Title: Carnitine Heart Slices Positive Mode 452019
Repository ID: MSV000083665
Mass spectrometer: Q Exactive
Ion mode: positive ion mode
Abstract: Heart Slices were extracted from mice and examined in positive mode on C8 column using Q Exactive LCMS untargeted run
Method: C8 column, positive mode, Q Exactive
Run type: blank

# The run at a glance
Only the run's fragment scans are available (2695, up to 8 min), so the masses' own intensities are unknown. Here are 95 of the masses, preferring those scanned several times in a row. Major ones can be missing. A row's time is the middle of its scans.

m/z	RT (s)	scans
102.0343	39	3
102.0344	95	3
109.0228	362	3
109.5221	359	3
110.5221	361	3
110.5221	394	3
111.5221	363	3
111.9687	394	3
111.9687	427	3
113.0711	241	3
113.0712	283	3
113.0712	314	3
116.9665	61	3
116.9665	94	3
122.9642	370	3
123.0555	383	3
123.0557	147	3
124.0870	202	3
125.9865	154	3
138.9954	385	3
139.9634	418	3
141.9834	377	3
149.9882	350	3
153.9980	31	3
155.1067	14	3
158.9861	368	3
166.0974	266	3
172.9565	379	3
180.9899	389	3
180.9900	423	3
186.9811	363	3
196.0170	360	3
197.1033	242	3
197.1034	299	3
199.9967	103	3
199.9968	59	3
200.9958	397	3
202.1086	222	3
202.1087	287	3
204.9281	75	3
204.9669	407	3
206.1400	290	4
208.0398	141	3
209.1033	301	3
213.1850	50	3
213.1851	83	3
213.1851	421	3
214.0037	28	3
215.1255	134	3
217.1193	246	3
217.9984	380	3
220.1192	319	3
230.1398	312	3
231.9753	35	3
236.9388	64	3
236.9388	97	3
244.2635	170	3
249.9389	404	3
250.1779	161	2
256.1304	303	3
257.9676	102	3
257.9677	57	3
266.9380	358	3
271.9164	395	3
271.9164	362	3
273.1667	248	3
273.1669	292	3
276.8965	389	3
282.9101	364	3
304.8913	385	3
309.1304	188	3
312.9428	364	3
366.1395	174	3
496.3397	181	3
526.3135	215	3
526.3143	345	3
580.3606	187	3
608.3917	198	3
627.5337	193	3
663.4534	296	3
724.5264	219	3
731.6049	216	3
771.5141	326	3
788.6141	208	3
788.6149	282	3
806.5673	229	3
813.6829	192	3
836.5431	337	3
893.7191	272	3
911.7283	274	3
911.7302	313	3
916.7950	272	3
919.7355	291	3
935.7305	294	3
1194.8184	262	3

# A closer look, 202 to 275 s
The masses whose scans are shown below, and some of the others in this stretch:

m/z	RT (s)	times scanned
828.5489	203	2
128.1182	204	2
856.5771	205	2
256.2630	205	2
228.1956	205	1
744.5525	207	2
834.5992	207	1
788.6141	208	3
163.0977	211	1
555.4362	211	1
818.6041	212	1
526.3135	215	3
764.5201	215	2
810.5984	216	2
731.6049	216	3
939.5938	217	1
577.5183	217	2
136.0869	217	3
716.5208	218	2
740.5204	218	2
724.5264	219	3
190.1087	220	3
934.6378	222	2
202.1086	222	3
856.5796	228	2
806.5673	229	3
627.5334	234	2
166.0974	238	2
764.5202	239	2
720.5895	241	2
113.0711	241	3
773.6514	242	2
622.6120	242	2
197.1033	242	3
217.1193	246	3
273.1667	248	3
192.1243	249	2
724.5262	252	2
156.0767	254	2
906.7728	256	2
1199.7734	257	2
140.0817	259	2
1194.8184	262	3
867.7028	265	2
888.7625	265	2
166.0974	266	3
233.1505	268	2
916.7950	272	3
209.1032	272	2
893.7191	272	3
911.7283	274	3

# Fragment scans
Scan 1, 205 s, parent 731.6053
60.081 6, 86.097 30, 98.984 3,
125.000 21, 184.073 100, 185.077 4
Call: sphingomyelin; SM 36:1;O2; C41H83N2O6P; [M+H]+.
Annotated peaks: 60.081 = C3H10N+; 86.097 = C5H12N+; 125.000 = C2H6O4P+; 184.073 = C5H15NO4P+

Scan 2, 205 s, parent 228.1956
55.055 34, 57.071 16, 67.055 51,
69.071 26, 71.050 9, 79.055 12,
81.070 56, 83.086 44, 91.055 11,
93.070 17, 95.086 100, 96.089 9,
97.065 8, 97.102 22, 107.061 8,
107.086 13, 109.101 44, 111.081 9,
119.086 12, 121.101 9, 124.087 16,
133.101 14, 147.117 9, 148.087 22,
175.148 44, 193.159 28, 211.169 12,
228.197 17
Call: Composition C13H26NO2+; not identified further. (p = 1.00).
Annotated peaks: 55.055 = C4H7+; 57.071 = C4H9+; 67.055 = C5H7+; 69.071 = C5H9+; 71.050 = C4H7O+; 79.055 = C6H7+; 81.070 = C6H9+; 83.086 = C6H11+; 91.055 = C7H7+; 93.070 = C7H9+; 95.086 = C7H11+; 97.065 = C6H9O+; 97.102 = C7H13+; 107.086 = C8H11+; 109.101 = C8H13+; 111.081 = C7H11O+; 119.086 = C9H11+; 121.101 = C9H13+; 133.101 = C10H13+; 147.117 = C11H15+; 175.148 = C13H19+ (2 H2O + NH3 lost); 193.159 = C13H21O+ (H2O + NH3 lost); 211.169 = C13H23O2+ (NH3 lost); 228.197 = C13H26NO2+ (precursor)

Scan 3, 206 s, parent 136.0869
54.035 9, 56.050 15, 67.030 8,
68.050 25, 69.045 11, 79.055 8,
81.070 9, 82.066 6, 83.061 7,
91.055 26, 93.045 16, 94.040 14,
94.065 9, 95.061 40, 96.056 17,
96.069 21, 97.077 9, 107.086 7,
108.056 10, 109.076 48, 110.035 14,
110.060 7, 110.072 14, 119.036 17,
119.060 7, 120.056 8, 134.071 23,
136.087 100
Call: Composition C7H10N3+; not identified further. (p = 0.98).
Annotated peaks: 54.035 = C3H4N+ (C4H6N2 lost); 56.050 = C3H6N+ (C4H4N2 lost); 67.030 = C3H3N2+ (C4H7N lost); 68.050 = C4H6N+ (C3H4N2 lost); 69.045 = C3H5N2+ (C4H5N lost); 79.055 = C6H7+ (CH3N3 lost); 81.070 = C6H9+ (CHN3 lost); 82.066 = C5H8N+ (C2H2N2 lost); 83.061 = C4H7N2+ (C3H3N lost); 93.045 = C5H5N2+ (C2H5N lost); 94.040 = C4H4N3+ (C3H6 lost); 94.065 = C6H8N+ (CH2N2 lost); 95.061 = C5H7N2+ (C2H3N lost); 96.056 = C4H6N3+ (C3H4 lost); 97.077 = C5H9N2+ (C2HN lost); 108.056 = C5H6N3+ (C2H4 lost); 109.076 = C6H9N2+ (HCN lost); 110.072 = C5H8N3+ (C2H2 lost); 119.060 = C7H7N2+ (NH3 lost); 120.056 = C6H6N3+ (CH4 lost); 136.087 = C7H10N3+ (precursor)

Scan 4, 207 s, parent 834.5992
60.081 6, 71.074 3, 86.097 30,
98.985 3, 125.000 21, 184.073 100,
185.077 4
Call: [M+H]+ of PC 40:6, C48H84NO8P (rule-based lipid annotation).
Annotated peaks: 60.081 = C3H10N+; 86.097 = C5H12N+; 125.000 = C2H6O4P+; 184.073 = C5H15NO4P+

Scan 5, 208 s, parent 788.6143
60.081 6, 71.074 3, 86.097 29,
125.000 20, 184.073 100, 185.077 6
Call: PC 36:1, C44H86NO8P, [M+H]+; phosphatidylcholine by its class-specific fragments. Sum composition; the individual chains are not resolved.
Annotated peaks: 60.081 = C3H10N+; 86.097 = C5H12N+; 125.000 = C2H6O4P+; 184.073 = C5H15NO4P+

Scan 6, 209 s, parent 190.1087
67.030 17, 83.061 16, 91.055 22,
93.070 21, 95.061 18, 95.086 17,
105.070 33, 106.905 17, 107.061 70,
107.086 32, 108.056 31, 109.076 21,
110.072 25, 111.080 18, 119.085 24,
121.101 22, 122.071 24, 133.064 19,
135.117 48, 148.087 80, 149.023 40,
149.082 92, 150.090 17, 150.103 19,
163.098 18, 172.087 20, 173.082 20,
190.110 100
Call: Best ion formula, uncertain: C9H12N5+. (p = 0.85).
Annotated peaks: 67.030 = C3H3N2+; 83.061 = C4H7N2+; 95.061 = C5H7N2+ (C4H5N3 lost); 107.061 = C6H7N2+ (C3H5N3 lost); 108.056 = C5H6N3+ (C4H6N2 lost); 109.076 = C6H9N2+ (C3H3N3 lost); 110.072 = C5H8N3+ (C4H4N2 lost); 122.071 = C6H8N3+ (C3H4N2 lost); 133.064 = C7H7N3+•; 148.087 = C8H10N3+ (CH2N2 lost); 149.082 = C7H9N4+ (C2H3N lost); 150.090 = C7H10N4+•; 150.103 = C8H12N3+ (CN2 lost); 163.098 = C8H11N4+ (HCN lost); 173.082 = C9H9N4+ (NH3 lost); 190.110 = C9H12N5+ (precursor)

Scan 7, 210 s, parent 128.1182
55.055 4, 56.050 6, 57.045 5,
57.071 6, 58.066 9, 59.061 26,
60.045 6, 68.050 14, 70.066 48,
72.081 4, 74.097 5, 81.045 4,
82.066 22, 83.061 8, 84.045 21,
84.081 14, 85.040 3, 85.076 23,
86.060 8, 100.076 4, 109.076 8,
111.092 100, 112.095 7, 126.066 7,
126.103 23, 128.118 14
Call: Composition C6H14N3+; not identified further. (p = 1.00).
Annotated peaks: 55.055 = C4H7+ (C2H7N3 lost); 56.050 = C3H6N+ (C3H8N2 lost); 57.045 = C2H5N2+ (C4H9N lost); 57.071 = C4H9+ (C2H5N3 lost); 58.066 = C3H8N+ (C3H6N2 lost); 59.061 = C2H7N2+ (C4H7N lost); 68.050 = C4H6N+ (C2H8N2 lost); 70.066 = C4H8N+ (C2H6N2 lost); 72.081 = C4H10N+ (C2H4N2 lost); 74.097 = C4H12N+ (C2H2N2 lost); 82.066 = C5H8N+ (CH6N2 lost); 83.061 = C4H7N2+ (C2H7N lost); 84.081 = C5H10N+ (CH4N2 lost); 85.076 = C4H9N2+ (C2H5N lost); 111.092 = C6H11N2+ (NH3 lost); 128.118 = C6H14N3+ (precursor)
Ranked candidates for C6H13N3 [M+H]+: 2-(2-methyl-4,5-dihydroimidazol-1-yl)ethanamine, CC1=NCCN1CCN: 0.10; something else: 0.90

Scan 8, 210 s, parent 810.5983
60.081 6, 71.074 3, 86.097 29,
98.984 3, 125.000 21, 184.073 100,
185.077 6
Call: Lipid: PC 38:4 (C46H84NO8P, [M+H]+).
Annotated peaks: 60.081 = C3H10N+; 86.097 = C5H12N+; 125.000 = C2H6O4P+; 184.073 = C5H15NO4P+

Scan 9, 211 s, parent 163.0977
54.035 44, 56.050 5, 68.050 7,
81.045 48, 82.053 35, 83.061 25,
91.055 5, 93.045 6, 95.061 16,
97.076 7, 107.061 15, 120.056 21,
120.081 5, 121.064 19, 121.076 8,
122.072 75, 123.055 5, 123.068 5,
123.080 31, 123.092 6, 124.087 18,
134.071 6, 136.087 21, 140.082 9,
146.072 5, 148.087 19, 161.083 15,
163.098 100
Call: Composition C8H11N4+; not identified further. (p = 1.00).
Annotated peaks: 54.035 = C3H4N+; 56.050 = C3H6N+; 68.050 = C4H6N+ (C4H5N3 lost); 81.045 = C4H5N2+ (C4H6N2 lost); 83.061 = C4H7N2+ (C4H4N2 lost); 93.045 = C5H5N2+ (C3H6N2 lost); 95.061 = C5H7N2+ (C3H4N2 lost); 97.076 = C5H9N2+ (C3H2N2 lost); 107.061 = C6H7N2+ (C2H4N2 lost); 120.056 = C6H6N3+ (C2H5N lost); 121.064 = C6H7N3+•; 121.076 = C7H9N2+ (CH2N2 lost); 122.072 = C6H8N3+ (C2H3N lost); 123.068 = C5H7N4+ (C3H4 lost); 123.080 = C6H9N3+•; 123.092 = C7H11N2+ (CN2 lost); 124.087 = C6H10N3+ (C2HN lost); 136.087 = C7H10N3+ (HCN lost); 146.072 = C8H8N3+ (NH3 lost); 163.098 = C8H11N4+ (precursor)

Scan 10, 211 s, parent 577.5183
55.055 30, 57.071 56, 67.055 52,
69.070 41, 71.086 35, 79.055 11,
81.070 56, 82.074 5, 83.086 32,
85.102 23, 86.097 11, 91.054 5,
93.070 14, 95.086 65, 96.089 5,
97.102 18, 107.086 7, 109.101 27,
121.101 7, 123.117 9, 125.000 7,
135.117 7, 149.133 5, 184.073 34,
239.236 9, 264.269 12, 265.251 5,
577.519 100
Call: DG 34:1, C37H70O5, [M+H-H2O]+ (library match).
Annotated peaks: 55.055 = C4H7+; 57.071 = C4H9+; 67.055 = C5H7+; 69.070 = C5H9+; 71.086 = C5H11+; 79.055 = C6H7+; 81.070 = C6H9+; 83.086 = C6H11+; 85.102 = C6H13+; 93.070 = C7H9+; 95.086 = C7H11+; 97.102 = C7H13+; 107.086 = C8H11+; 109.101 = C8H13+; 121.101 = C9H13+; 123.117 = C9H15+; 135.117 = C10H15+; 149.133 = C11H17+; 577.519 = C37H69O4+ (precursor)

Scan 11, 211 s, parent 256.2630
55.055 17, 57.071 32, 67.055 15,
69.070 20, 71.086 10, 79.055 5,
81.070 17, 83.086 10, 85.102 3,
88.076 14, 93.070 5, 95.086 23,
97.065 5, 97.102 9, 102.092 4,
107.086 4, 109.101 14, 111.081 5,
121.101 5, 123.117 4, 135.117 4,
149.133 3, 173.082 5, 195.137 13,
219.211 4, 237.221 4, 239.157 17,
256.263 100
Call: Composition C16H34NO+; not identified further. (p = 1.00).
Annotated peaks: 55.055 = C4H7+; 57.071 = C4H9+; 67.055 = C5H7+; 69.070 = C5H9+; 71.086 = C5H11+; 79.055 = C6H7+; 81.070 = C6H9+; 83.086 = C6H11+; 85.102 = C6H13+; 88.076 = C4H10NO+; 93.070 = C7H9+; 95.086 = C7H11+; 97.065 = C6H9O+; 97.102 = C7H13+; 102.092 = C5H12NO+; 107.086 = C8H11+; 109.101 = C8H13+; 111.081 = C7H11O+; 121.101 = C9H13+; 123.117 = C9H15+; 135.117 = C10H15+; 256.263 = C16H34NO+ (precursor)

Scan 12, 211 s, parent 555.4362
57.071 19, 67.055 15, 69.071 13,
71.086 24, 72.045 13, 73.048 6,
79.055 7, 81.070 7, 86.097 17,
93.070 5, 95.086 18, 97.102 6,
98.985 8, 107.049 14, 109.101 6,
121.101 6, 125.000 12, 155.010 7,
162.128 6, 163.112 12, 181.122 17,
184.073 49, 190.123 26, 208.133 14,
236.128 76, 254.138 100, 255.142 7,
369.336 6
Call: Fragments with one fitting formula: 162.128 C11H16N+, 121.101 C9H13+, 109.101 C8H13+, 107.049 C7H7O+, 97.102 C7H13+, 95.086 C7H11+, 93.070 C7H9+, 86.097 C5H12N+, 81.070 C6H9+, 79.055 C6H7+, 72.045 C3H6NO+, 71.086 C5H11+, 69.071 C5H9+, 67.055 C5H7+, 57.071 C4H9+. No formula scored well. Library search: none.

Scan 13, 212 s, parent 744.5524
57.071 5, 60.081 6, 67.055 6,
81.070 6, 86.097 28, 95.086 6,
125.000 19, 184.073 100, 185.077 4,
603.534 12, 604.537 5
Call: Composition C41H79NO8P+; not identified further. (p = 0.99).
Annotated peaks: 57.071 = C4H9+; 60.081 = C3H10N+; 67.055 = C5H7+; 81.070 = C6H9+; 86.097 = C5H12N+; 95.086 = C7H11+; 125.000 = C2H6O4P+; 184.073 = C5H15NO4P+; 603.534 = C39H71O4+

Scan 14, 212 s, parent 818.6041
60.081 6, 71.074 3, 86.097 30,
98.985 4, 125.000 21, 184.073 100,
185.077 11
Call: ether phosphatidylcholine; PC O-40:7; C48H84NO7P; [M+H]+.
Annotated peaks: 60.081 = C3H10N+; 86.097 = C5H12N+; 125.000 = C2H6O4P+; 184.073 = C5H15NO4P+

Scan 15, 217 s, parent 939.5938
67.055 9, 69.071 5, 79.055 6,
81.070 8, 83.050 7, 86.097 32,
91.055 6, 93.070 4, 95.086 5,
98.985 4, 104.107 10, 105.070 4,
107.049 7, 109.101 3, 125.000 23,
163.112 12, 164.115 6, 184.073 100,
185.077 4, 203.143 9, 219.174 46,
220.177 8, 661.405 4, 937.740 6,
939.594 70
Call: Fragments with one fitting formula: 107.049 C7H7O+, 104.107 C5H14NO+, 95.086 C7H11+, 91.055 C7H7+, 86.097 C5H12N+, 83.050 C5H7O+, 81.070 C6H9+, 79.055 C6H7+, 67.055 C5H7+. No formula scored well. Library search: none.

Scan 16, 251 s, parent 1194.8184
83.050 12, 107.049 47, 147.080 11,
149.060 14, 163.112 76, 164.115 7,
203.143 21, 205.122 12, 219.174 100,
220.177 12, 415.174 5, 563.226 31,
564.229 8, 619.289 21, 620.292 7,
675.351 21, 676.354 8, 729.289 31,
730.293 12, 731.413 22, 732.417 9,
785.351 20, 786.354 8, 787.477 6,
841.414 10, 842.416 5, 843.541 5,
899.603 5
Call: Likely Antioxidant 1010, CC(C)(C)c1cc(CCC(=O)OCC(COC(=O)CCc2cc(C(C)(C)C)c(O)c(C(C)(C)C)c2)(COC(=O)CCc2cc(C(C)(C)C)c(O)c(C(C)(C)C)c2)COC(=O)CCc2cc(C(C)(C)C)c(O)c(C(C)(C)C)c2)cc(C(C)(C)C)c1O (C73H108O12, [M+NH4]+). Another ion of the same compound would help confirm this. (p = 0.89).
Annotated peaks: 83.050 = C5H7O+; 107.049 = C7H7O+ hydroxybenzyl; 147.080 = C10H11O+; 149.060 = C9H9O2+; 163.112 = C11H15O+; 203.143 = C14H19O+; 205.122 = C13H17O2+; 219.174 = C15H23O+ (*Cc1cc(C(C)(C)C)c(O)c(C(C)(C)C)c1); 843.541 = C52H75O9+; 899.603 = C56H83O9+

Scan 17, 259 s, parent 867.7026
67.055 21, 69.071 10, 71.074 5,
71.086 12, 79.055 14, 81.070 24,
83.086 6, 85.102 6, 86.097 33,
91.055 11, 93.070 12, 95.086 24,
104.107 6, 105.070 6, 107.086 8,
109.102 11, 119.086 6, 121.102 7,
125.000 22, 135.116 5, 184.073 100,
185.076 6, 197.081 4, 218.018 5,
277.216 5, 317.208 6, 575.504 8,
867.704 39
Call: Fragments with one fitting formula: 121.102 C9H13+, 119.086 C9H11+, 109.102 C8H13+, 107.086 C8H11+, 105.070 C8H9+, 104.107 C5H14NO+, 95.086 C7H11+, 93.070 C7H9+, 91.055 C7H7+, 86.097 C5H12N+, 85.102 C6H13+, 83.086 C6H11+, 81.070 C6H9+, 79.055 C6H7+, 71.086 C5H11+, 69.071 C5H9+, 67.055 C5H7+. No formula scored well. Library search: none.

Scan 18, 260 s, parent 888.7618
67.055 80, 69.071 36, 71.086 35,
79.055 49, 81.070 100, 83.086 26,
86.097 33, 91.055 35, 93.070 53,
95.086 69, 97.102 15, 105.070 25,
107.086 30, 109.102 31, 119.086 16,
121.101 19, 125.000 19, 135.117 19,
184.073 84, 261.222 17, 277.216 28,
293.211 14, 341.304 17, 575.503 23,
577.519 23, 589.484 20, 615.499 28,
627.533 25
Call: Fragments with one fitting formula: 135.117 C10H15+, 121.101 C9H13+, 119.086 C9H11+, 109.102 C8H13+, 107.086 C8H11+, 105.070 C8H9+, 97.102 C7H13+, 95.086 C7H11+, 93.070 C7H9+, 91.055 C7H7+, 86.097 C5H12N+, 83.086 C6H11+, 81.070 C6H9+, 79.055 C6H7+, 71.086 C5H11+, 69.071 C5H9+, 67.055 C5H7+. No formula scored well. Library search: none.

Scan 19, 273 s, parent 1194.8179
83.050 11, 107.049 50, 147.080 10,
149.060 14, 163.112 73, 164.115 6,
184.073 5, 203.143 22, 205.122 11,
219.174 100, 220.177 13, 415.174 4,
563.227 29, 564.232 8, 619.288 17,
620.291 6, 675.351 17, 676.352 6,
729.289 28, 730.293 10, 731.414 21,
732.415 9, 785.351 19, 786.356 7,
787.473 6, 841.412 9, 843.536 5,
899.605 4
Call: Likely Antioxidant 1010, CC(C)(C)c1cc(CCC(=O)OCC(COC(=O)CCc2cc(C(C)(C)C)c(O)c(C(C)(C)C)c2)(COC(=O)CCc2cc(C(C)(C)C)c(O)c(C(C)(C)C)c2)COC(=O)CCc2cc(C(C)(C)C)c(O)c(C(C)(C)C)c2)cc(C(C)(C)C)c1O (C73H108O12, [M+NH4]+). (p = 0.83).
Annotated peaks: 83.050 = C5H7O+; 107.049 = C7H7O+ hydroxybenzyl; 147.080 = C10H11O+; 149.060 = C9H9O2+; 163.112 = C11H15O+; 203.143 = C14H19O+; 205.122 = C13H17O2+; 219.174 = C15H23O+ (*Cc1cc(C(C)(C)C)c(O)c(C(C)(C)C)c1)
Ranked candidates for C73H108O12 [M+NH4]+: Antioxidant 1010, CC(C)(C)c1cc(CCC(=O)OCC(COC(=O)CCc2cc(C(C)(C)C)c(O)c(C(C)(C)C)c2)(COC(=O)CCc2cc(C(C)(C)C)c(O)c(C(C)(C)C)c2)COC(=O)CCc2cc(C(C)(C)C)c(O)c(C(C)(C)C)c2)cc(C(C)(C)C)c1O: 0.83; something else: 0.17

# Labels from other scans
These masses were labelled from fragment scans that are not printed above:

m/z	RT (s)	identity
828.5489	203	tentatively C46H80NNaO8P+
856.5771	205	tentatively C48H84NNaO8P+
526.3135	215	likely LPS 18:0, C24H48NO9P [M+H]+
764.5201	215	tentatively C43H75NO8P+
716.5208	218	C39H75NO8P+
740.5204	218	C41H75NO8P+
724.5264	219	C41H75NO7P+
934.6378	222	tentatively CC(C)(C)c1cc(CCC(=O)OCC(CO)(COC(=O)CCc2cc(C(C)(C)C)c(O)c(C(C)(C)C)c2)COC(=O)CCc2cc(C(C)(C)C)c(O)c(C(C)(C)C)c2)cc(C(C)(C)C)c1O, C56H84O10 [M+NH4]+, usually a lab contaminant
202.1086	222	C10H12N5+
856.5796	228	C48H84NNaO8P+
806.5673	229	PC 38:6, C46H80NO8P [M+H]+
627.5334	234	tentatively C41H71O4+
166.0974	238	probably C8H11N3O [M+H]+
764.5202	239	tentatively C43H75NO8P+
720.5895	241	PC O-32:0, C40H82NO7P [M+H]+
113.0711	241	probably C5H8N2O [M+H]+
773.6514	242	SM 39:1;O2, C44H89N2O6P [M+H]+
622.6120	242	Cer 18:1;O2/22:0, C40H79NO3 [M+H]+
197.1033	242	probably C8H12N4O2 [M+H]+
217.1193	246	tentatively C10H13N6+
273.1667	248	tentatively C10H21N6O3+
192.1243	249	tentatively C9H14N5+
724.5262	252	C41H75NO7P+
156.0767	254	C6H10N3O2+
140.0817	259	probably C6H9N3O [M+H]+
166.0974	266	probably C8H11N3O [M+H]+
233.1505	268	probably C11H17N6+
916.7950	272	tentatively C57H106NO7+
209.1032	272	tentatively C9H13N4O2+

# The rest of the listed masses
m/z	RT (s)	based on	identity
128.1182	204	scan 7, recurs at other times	C6H14N3+ (perhaps background, or a peak's tail)
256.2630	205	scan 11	C16H34NO+
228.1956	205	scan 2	C13H26NO2+
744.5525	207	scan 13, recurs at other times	C41H79NO8P+ (perhaps background, or a peak's tail)
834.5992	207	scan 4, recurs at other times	PC 40:6, C48H84NO8P [M+H]+ (perhaps background, or a peak's tail)
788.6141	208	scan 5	PC 36:1, C44H86NO8P [M+H]+
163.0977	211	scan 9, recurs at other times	C8H11N4+ (perhaps background, or a peak's tail)
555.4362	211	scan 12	unassigned
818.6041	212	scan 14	PC O-40:7, C48H84NO7P [M+H]+
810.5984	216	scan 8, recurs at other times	PC 38:4, C46H84NO8P [M+H]+ (perhaps background, or a peak's tail)
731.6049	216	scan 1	SM 36:1;O2, C41H83N2O6P [M+H]+
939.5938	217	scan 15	unassigned
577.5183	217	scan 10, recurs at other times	putatively DG 34:1, C37H70O5 [M+H-H2O]+ (perhaps background, or a peak's tail)
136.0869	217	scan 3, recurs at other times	C7H10N3+ (perhaps background, or a peak's tail)
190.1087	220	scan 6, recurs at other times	tentatively C9H12N5+ (perhaps background, or a peak's tail)
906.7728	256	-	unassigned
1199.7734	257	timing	probably [M+Na]+ of the molecule that gives 1194.8184 (likely Antioxidant 1010), usually a lab contaminant
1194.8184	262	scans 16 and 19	likely Antioxidant 1010, C73H108O12 [M+NH4]+, usually a lab contaminant
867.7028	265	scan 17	unassigned
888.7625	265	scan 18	unassigned
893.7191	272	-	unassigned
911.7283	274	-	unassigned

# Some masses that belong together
- At 262 s, 2 masses probably come from one molecule, likely Antioxidant 1010 (C73H108O12), usually a lab contaminant: 1194.8184 [M+NH4]+ and 1199.7734 [M+Na]+.